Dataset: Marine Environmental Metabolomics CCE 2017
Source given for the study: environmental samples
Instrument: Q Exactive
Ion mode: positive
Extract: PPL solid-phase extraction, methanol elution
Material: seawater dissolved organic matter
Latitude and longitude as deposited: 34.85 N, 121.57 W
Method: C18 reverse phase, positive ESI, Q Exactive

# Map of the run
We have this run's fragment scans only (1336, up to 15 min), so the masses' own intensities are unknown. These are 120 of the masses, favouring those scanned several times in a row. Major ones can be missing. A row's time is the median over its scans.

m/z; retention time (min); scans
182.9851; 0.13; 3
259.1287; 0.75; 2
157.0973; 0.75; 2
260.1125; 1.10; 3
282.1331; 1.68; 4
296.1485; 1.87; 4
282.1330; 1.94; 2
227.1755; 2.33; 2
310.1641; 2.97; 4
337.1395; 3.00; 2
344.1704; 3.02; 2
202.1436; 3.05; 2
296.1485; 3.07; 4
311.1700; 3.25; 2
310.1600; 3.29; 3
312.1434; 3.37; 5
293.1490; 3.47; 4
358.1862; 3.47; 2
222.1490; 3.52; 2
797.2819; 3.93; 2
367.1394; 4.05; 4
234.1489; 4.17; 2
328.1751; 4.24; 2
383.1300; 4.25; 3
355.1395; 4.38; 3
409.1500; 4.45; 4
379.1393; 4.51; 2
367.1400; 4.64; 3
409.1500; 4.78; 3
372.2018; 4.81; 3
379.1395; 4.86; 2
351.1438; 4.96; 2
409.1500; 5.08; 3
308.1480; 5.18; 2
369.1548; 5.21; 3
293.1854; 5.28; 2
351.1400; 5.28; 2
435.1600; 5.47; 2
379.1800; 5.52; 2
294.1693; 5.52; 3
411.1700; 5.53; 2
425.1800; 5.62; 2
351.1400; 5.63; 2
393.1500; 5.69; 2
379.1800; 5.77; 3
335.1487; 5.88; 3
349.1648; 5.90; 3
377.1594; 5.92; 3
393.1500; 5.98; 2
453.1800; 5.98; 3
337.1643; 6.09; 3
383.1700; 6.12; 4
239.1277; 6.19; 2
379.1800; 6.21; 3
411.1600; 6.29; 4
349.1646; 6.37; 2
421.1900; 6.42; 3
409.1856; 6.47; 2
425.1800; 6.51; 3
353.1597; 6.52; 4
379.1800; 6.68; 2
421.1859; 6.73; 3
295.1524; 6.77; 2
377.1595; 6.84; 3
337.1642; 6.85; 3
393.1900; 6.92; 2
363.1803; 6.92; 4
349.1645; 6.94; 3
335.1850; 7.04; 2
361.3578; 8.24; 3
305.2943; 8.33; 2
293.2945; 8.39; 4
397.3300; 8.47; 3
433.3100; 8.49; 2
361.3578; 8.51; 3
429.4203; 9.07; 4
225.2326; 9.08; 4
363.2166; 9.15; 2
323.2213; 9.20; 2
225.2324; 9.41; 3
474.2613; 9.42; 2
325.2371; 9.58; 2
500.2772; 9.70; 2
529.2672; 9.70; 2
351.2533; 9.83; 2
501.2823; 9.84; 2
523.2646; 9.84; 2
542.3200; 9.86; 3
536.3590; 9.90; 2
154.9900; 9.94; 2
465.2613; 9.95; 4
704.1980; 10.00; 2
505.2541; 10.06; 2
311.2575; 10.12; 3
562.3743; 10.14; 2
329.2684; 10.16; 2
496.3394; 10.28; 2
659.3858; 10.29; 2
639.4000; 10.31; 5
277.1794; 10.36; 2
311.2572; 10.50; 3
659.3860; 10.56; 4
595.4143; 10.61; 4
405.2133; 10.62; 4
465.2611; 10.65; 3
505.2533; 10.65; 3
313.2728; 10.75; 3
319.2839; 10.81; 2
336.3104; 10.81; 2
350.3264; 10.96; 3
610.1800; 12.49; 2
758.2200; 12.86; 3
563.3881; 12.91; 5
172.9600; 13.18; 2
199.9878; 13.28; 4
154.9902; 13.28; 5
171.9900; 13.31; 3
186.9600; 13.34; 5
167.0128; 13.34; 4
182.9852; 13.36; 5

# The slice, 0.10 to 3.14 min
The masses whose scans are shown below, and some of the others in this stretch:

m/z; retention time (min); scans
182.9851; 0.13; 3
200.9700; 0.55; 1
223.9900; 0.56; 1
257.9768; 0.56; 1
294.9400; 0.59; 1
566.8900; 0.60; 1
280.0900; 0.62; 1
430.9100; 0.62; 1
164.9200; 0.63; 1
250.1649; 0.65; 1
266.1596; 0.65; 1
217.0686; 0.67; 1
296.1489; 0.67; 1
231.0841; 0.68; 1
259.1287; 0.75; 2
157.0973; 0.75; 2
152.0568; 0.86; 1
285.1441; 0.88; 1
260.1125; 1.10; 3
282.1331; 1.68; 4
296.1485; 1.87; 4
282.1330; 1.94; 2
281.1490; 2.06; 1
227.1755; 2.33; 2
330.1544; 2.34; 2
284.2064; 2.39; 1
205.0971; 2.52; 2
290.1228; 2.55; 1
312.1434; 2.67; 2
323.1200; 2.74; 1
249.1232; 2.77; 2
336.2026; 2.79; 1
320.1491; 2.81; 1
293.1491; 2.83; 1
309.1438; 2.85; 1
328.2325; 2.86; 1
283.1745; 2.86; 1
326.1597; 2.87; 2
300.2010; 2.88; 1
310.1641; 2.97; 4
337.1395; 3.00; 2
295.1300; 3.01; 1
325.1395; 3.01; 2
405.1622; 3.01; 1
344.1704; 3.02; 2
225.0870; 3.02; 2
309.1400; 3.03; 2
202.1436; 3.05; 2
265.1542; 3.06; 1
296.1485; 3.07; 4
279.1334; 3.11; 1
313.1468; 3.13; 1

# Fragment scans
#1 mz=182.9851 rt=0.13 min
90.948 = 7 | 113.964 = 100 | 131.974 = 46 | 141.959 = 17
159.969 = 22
Reads as inorganic or metal-containing ion.

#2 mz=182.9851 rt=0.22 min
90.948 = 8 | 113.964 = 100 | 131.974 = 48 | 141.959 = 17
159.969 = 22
Reads as inorganic or metal-containing ion.

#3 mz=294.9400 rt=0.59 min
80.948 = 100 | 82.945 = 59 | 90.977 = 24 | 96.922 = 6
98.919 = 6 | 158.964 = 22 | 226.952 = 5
Reads as salt cluster ion.

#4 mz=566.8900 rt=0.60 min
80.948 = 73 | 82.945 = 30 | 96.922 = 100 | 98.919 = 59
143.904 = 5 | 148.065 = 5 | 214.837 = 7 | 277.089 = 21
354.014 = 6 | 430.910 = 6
Reads as salt cluster ion.

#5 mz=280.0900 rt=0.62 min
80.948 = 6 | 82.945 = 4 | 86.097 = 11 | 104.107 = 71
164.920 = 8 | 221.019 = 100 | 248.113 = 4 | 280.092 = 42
By mass alone: 86.097 C5H12N+. No confident formula. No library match.

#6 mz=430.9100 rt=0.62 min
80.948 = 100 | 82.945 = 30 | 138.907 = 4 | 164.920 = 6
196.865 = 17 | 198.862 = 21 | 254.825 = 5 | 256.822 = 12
Reads as salt cluster ion.

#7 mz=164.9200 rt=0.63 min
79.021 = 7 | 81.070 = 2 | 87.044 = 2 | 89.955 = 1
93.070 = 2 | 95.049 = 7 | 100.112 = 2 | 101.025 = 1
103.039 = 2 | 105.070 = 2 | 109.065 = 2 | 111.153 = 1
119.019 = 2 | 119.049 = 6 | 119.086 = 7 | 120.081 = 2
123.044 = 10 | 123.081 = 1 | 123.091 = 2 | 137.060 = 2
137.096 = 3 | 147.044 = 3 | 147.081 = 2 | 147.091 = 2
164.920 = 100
No confident formula. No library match.

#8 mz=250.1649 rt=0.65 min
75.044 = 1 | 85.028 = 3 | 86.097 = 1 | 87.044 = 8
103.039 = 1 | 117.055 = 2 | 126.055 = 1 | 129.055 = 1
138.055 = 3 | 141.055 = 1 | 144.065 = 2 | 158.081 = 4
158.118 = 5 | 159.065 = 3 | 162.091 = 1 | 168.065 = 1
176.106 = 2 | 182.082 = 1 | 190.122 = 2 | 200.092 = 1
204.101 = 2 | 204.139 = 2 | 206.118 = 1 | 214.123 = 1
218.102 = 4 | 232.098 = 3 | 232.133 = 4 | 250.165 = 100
Best ion formula, uncertain: C11H24NO5+. The call may need more than this one scan.

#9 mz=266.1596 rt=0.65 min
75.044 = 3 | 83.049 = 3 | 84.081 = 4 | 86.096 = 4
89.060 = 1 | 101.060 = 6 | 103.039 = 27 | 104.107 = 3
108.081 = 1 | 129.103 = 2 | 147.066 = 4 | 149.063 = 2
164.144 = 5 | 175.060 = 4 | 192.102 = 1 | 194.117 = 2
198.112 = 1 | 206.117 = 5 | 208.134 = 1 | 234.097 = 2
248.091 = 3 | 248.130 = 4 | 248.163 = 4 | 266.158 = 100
Mass differences fit C6H10O5 to 104.107, C6H12O6 to 86.096. By mass alone: 164.144 C11H18N+, 147.066 C6H11O4+, 129.103 C6H13N2O+, 104.107 C5H14NO+, 103.039 C4H7O3+, 101.060 C5H9O2+, 86.096 C5H12N+, 84.081 C5H10N+, 75.044 C3H7O2+. Candidate ion formulas, none certain: C11H24NO6+ 0.30. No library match.

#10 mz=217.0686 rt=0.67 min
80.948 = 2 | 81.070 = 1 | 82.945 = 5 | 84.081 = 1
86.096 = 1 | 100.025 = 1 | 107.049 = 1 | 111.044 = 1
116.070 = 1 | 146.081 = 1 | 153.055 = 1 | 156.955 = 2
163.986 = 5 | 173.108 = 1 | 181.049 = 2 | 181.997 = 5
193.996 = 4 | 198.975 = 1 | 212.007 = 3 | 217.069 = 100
By mass alone: 107.049 C7H7O+. No confident formula. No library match.

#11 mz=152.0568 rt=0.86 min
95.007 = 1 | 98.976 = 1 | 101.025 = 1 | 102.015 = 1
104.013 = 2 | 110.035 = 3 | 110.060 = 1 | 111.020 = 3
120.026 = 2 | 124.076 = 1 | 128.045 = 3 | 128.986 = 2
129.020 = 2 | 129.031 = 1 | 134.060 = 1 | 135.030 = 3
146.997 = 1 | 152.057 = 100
Best ion formula, uncertain: C5H6N5O+.

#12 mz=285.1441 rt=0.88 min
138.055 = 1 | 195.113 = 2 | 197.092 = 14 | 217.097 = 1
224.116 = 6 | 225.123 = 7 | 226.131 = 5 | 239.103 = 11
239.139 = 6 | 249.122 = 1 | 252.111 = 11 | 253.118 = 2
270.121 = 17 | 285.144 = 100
[M+H]+ of C13H20N2O5, probably Palythene, CC=CNC1=C(OC)C(=NCC(=O)O)CC(O)(CO)C1.
Possible structures for C13H20N2O5 [M+H]+ (probability):
  Palythene, CC=CNC1=C(OC)C(=NCC(=O)O)CC(O)(CO)C1 76%
  not listed 24%
Assigned peaks:
  m/z 138.055 C7H8NO2+ loss of C6H13NO3
  m/z 195.113 C10H15N2O2+ loss of C3H6O3
  m/z 197.092 C9H13N2O3+ loss of C4H8O2
  m/z 217.097 C12H13N2O2+
  m/z 224.116 C11H16N2O3+•
  m/z 225.123 C11H17N2O3+ loss of C2H4O2
  m/z 226.131 C11H18N2O3+•
  m/z 239.103 C11H15N2O4+ loss of C2H6O
  m/z 239.139 C12H19N2O3+ loss of CH2O2
  m/z 252.111 C12H16N2O4+•
  m/z 253.118 C12H17N2O4+ loss of CH4O
  m/z 270.121 C12H18N2O5+•
  m/z 285.144 precursor

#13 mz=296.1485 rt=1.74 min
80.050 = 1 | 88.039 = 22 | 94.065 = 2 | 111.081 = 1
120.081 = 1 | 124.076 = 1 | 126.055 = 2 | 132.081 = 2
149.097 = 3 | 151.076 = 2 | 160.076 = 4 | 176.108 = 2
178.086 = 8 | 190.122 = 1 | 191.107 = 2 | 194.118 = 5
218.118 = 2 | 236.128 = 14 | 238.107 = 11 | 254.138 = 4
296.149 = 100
Likely formula C15H21NO5 ([M+H]+, ion C15H22NO5+).
Assigned peaks:
  m/z 80.050 C5H6N+
  m/z 88.039 C3H6NO2+
  m/z 94.065 C6H8N+
  m/z 111.081 C7H11O+ loss of C8H11NO4
  m/z 120.081 C8H10N+ loss of C7H12O5
  m/z 124.076 C7H10NO+ loss of C8H12O4
  m/z 126.055 C6H8NO2+ loss of C9H14O3
  m/z 132.081 C9H10N+ loss of C6H12O5
  m/z 149.097 C10H13O+ loss of C5H9NO4
  m/z 151.076 C9H11O2+ loss of C6H11NO3
  m/z 160.076 C10H10NO+ loss of C5H12O4
  m/z 176.108 C11H14NO+ loss of C4H8O4
  m/z 178.086 C10H12NO2+ loss of C5H10O3
  m/z 190.122 C12H16NO+ loss of C3H6O4
  m/z 191.107 C12H15O2+ loss of C3H7NO3
  m/z 194.118 C11H16NO2+ loss of C4H6O3
  m/z 218.118 C13H16NO2+ loss of C2H6O3
  m/z 236.128 C13H18NO3+ loss of C2H4O2
  m/z 238.107 C12H16NO4+ loss of C3H6O
  m/z 254.138 C13H20NO4+ loss of C2H2O
  m/z 296.149 precursor

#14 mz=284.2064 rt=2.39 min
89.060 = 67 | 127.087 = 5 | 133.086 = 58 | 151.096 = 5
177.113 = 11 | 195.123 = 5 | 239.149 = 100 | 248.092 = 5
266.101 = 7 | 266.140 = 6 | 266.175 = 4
[M+NH4]+ of C12H26O6; best candidate, uncertain: 3,6,9,12,15-Pentaoxaheptadecan-1-ol, CCOCCOCCOCCOCCOCCO. Class: Organooxygen compounds.
Possible structures for C12H26O6 [M+NH4]+ (probability):
  3,6,9,12,15-Pentaoxaheptadecan-1-ol, CCOCCOCCOCCOCCOCCO 53%
  not listed 47%
Assigned peaks:
  m/z 89.060 C4H9O2+
  m/z 133.086 C6H13O3+
  m/z 151.096 C6H15O4+ loss of C6H15NO2
  m/z 195.123 C8H19O5+ loss of C4H11NO
  m/z 239.149 C10H23O6+ loss of C2H7N

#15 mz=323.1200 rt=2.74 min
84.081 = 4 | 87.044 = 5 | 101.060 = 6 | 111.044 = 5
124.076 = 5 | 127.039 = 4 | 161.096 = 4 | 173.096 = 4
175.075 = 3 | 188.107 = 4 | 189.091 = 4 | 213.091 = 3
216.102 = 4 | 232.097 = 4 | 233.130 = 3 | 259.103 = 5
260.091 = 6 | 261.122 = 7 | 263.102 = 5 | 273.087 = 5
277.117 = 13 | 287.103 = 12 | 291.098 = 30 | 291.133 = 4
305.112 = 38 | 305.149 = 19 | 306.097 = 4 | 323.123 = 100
By mass alone: 127.039 C6H7O3+, 124.076 C7H10NO+, 111.044 C6H7O2+, 101.060 C5H9O2+, 87.044 C4H7O2+, 84.081 C5H10N+. No confident formula. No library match.

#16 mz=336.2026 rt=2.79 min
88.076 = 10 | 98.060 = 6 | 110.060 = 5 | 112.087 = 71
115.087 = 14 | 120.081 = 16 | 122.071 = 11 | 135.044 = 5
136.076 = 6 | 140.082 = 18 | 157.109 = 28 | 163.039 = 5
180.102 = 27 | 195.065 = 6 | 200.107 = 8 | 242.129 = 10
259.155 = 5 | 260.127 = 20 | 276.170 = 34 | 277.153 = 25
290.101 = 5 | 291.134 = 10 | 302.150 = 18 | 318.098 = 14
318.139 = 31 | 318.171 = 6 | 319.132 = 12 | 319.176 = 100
Mass differences fit NH3 to 319.176. Candidate ion formulas, none certain: C16H26N5O3+ 0.87. Top candidate: [M+H]+ of C16H25N5O3. Assuming C16H26N5O3+: fragments: 319.176 C16H23N4O3+, 276.170 C15H22N3O2+, 259.155 C14H19N4O+, 242.129 C14H16N3O+, 200.107 C13H14NO+, 180.102 C10H14NO2+, 163.039 C9H7O3+, 157.109 C6H13N4O+, 140.082 C6H10N3O+, 136.076 C8H10NO+, 135.044 C8H7O2+, 122.071 C6H8N3+, 120.081 C8H10N+, 115.087 C5H11N2O+, 112.087 C5H10N3+, 110.060 C6H8NO+, 98.060 C5H8NO+, 88.076 C4H10NO+. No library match.

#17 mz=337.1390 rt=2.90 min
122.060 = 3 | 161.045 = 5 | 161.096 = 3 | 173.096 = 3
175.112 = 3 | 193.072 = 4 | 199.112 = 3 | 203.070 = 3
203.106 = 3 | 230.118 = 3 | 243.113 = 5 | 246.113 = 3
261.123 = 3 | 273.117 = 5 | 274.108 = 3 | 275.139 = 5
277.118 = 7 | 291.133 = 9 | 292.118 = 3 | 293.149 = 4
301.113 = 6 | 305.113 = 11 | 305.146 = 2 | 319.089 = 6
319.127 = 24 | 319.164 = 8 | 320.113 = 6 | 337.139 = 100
Best ion formula, uncertain: C16H21N2O6+.
Assigned peaks:
  m/z 122.060 C7H8NO+
  m/z 161.045 C6H9O5+ loss of C10H12N2O
  m/z 161.096 C11H13O+ loss of C5H8N2O5
  m/z 173.096 C12H13O+ loss of C4H8N2O5
  m/z 175.112 C12H15O+ loss of C4H6N2O5
  m/z 193.072 C7H13O6+ loss of C9H8N2
  m/z 199.112 C14H15O+ loss of C2H6N2O5
  m/z 203.070 C12H11O3+ loss of C4H10N2O3
  m/z 203.106 C13H15O2+ loss of C3H6N2O4
  m/z 230.118 C14H16NO2+ loss of C2H5NO4
  m/z 243.113 C14H15N2O2+ loss of C2H6O4
  m/z 246.113 C14H16NO3+ loss of C2H5NO3
  m/z 261.123 C14H17N2O3+ loss of C2H4O3
  m/z 274.108 C15H16NO4+ loss of CH5NO2
  m/z 275.139 C15H19N2O3+ loss of CH2O3
  m/z 277.118 C14H17N2O4+ loss of C2H4O2
  m/z 292.118 C15H18NO5+ loss of CH3NO
  m/z 293.149 C15H21N2O4+ loss of CO2
  m/z 305.113 C15H17N2O5+ loss of CH4O
  m/z 320.113 C16H18NO6+ loss of NH3
  m/z 337.139 precursor

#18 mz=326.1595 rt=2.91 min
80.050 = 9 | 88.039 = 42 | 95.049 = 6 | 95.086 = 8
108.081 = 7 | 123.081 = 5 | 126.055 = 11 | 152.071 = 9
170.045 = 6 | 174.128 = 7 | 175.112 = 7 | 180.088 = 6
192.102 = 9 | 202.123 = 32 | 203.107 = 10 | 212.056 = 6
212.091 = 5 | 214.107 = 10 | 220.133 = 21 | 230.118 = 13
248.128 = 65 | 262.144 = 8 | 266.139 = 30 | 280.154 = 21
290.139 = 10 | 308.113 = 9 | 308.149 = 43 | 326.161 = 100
Ion formula C16H24NO6+; adduct and structure open. A better scan would help confirm this.
Assigned peaks:
  m/z 80.050 C5H6N+
  m/z 88.039 C3H6NO2+
  m/z 95.049 C6H7O+
  m/z 95.086 C7H11+
  m/z 108.081 C7H10N+
  m/z 123.081 C8H11O+
  m/z 126.055 C6H8NO2+
  m/z 152.071 C8H10NO2+ loss of C8H14O4
  m/z 170.045 C7H8NO4+ loss of C9H16O2
  m/z 174.128 C12H16N+ loss of C4H8O6
  m/z 175.112 C12H15O+ loss of C4H9NO5
  m/z 192.102 C11H14NO2+ loss of C5H10O4
  m/z 202.123 C13H16NO+ loss of C3H8O5
  m/z 203.107 C13H15O2+ loss of C3H9NO4
  m/z 212.056 C9H10NO5+ loss of C7H14O
  m/z 214.107 C10H16NO4+ loss of C6H8O2
  m/z 220.133 C13H18NO2+ loss of C3H6O4
  m/z 230.118 C14H16NO2+
  m/z 248.128 C14H18NO3+ loss of C2H6O3
  m/z 262.144 C15H20NO3+ loss of CH2O2 + H2O
  m/z 266.139 C14H20NO4+ loss of C2H4O2
  m/z 280.154 C15H22NO4+ loss of CH2O2
  m/z 290.139 C16H20NO4+ loss of 2 H2O
  m/z 308.149 C16H22NO5+ loss of H2O
  m/z 326.161 precursor

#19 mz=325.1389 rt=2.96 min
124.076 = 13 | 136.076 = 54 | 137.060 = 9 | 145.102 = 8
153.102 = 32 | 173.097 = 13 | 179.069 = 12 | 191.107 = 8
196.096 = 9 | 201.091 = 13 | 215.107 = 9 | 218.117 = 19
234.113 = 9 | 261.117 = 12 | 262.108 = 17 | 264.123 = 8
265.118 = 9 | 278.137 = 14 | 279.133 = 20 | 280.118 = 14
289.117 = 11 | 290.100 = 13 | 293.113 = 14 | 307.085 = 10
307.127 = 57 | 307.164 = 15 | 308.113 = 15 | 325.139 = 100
Ion formula C15H21N2O6+; adduct and structure open.
Assigned peaks:
  m/z 124.076 C7H10NO+
  m/z 136.076 C8H10NO+ loss of C7H11NO5
  m/z 137.060 C8H9O2+ loss of C7H12N2O4
  m/z 145.102 C11H13+ loss of C4H8N2O6
  m/z 153.102 C8H13N2O+ loss of C7H8O5
  m/z 173.097 C12H13O+ loss of C3H8N2O5
  m/z 179.069 C10H11O3+ loss of C5H10N2O3
  m/z 191.107 C12H15O2+ loss of C3H6N2O4
  m/z 196.096 C10H14NO3+ loss of C5H7NO3
  m/z 201.091 C13H13O2+ loss of C2H8N2O4
  m/z 215.107 C14H15O2+ loss of CH6N2O4
  m/z 218.117 C13H16NO2+ loss of C2H5NO4
  m/z 234.113 C13H16NO3+ loss of C2H5NO3
  m/z 262.108 C14H16NO4+ loss of CH5NO2
  m/z 264.123 C14H18NO4+ loss of CH3NO2
  m/z 265.118 C13H17N2O4+ loss of C2H4O2
  m/z 279.133 C14H19N2O4+ loss of CH2O2
  m/z 280.118 C14H18NO5+ loss of CH3NO
  m/z 293.113 C14H17N2O5+ loss of CH4O
  m/z 308.113 C15H18NO6+ loss of NH3
  m/z 325.139 precursor

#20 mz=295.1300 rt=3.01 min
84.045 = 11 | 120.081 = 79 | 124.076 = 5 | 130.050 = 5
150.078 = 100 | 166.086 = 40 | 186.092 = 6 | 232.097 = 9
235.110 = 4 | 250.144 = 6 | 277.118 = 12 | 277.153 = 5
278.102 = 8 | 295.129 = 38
[M+H]+ of C14H18N2O5, probably Glutamylphenylalanine, NC(CCC(=O)NC(Cc1ccccc1)C(=O)O)C(=O)O. Class: Carboxylic acids and derivatives.
Possible structures for C14H18N2O5 [M+H]+ (probability):
  Glutamylphenylalanine, NC(CCC(=O)NC(Cc1ccccc1)C(=O)O)C(=O)O 77%
  not listed 23%
Assigned peaks:
  m/z 84.045 C4H6NO+
  m/z 120.081 C8H10N+ phenylalanine immonium
  m/z 124.076 C7H10NO+ loss of C7H9NO4
  m/z 130.050 C5H8NO3+ loss of C9H11NO2
  m/z 166.086 C9H12NO2+ loss of C5H7NO3
  m/z 186.092 C12H12NO+ loss of C2H7NO4
  m/z 232.097 C13H14NO3+ loss of CH5NO2
  m/z 277.118 C14H17N2O4+ loss of H2O
  m/z 278.102 C14H16NO5+ loss of NH3
  m/z 295.129 precursor

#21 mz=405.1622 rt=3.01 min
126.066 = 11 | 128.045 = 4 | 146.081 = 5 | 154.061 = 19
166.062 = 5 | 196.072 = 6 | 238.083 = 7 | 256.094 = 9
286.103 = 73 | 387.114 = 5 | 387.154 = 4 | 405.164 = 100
By mass alone: 154.061 C6H8N3O2+, 146.081 C6H12NO3+, 126.066 C5H8N3O+. Candidate ion formulas, none certain: C16H21N8O5+ 0.15. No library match.

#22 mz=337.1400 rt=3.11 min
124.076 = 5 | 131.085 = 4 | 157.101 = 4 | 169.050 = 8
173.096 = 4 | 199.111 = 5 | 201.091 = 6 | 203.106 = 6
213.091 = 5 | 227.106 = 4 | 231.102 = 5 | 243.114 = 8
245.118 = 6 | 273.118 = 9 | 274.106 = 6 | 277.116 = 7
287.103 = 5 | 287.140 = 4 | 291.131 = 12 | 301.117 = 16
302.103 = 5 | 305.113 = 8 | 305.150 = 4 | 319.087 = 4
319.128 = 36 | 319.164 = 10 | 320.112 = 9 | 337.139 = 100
Best ion formula, uncertain: C16H21N2O6+.

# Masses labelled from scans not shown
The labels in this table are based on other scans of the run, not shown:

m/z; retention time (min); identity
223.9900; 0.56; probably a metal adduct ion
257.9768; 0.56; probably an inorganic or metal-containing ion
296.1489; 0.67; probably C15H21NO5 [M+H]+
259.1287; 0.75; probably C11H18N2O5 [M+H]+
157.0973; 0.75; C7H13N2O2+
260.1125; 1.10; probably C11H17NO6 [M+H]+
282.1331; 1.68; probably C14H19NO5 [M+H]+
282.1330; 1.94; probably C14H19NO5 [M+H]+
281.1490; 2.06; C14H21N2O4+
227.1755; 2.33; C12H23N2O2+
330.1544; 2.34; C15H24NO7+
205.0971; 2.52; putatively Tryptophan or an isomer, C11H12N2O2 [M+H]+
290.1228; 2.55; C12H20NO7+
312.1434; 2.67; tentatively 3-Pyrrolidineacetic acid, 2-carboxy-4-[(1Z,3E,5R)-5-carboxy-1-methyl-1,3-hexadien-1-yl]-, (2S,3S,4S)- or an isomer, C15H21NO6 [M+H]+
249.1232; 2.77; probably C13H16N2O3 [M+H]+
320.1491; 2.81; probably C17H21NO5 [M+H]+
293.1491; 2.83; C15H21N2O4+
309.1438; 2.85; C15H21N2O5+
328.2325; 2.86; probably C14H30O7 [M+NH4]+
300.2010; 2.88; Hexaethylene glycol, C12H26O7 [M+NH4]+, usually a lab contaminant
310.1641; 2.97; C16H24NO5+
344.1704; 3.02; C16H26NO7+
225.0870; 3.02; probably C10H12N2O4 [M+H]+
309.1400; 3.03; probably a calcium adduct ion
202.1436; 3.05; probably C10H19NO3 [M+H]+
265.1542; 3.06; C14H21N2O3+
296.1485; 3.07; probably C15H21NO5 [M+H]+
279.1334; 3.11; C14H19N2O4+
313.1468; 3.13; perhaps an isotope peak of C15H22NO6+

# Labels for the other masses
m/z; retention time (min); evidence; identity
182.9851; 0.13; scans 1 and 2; probably an inorganic or metal-containing ion
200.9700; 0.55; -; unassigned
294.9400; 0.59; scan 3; probably a salt cluster ion
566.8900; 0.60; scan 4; probably a salt cluster ion
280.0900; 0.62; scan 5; unassigned
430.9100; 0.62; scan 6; probably a salt cluster ion
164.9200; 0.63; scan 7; unassigned
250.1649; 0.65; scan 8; tentatively C11H24NO5+
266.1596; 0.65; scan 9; unassigned
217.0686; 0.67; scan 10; unassigned
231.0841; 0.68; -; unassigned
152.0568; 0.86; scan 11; tentatively C5H6N5O+
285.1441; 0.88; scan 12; likely Palythene, C13H20N2O5 [M+H]+
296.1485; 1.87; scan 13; probably C15H21NO5 [M+H]+
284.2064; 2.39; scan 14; tentatively 3,6,9,12,15-Pentaoxaheptadecan-1-ol, C12H26O6 [M+NH4]+, usually a lab contaminant
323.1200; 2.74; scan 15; unassigned
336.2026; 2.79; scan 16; unassigned
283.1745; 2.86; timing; probably [M+H]+ of the molecule that gives 300.2010 (Hexaethylene glycol), usually a lab contaminant
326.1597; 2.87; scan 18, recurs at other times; probably C16H24NO6+ (perhaps background, or a peak's tail)
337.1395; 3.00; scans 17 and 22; tentatively C16H21N2O6+
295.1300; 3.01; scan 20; likely Glutamylphenylalanine, C14H18N2O5 [M+H]+
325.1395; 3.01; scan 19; C15H21N2O6+
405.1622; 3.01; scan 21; unassigned

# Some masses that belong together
- At 2.88 min, 2 masses probably come from one molecule, Hexaethylene glycol (C12H26O7), usually a lab contaminant: 300.2010 [M+NH4]+ and 283.1745 [M+H]+.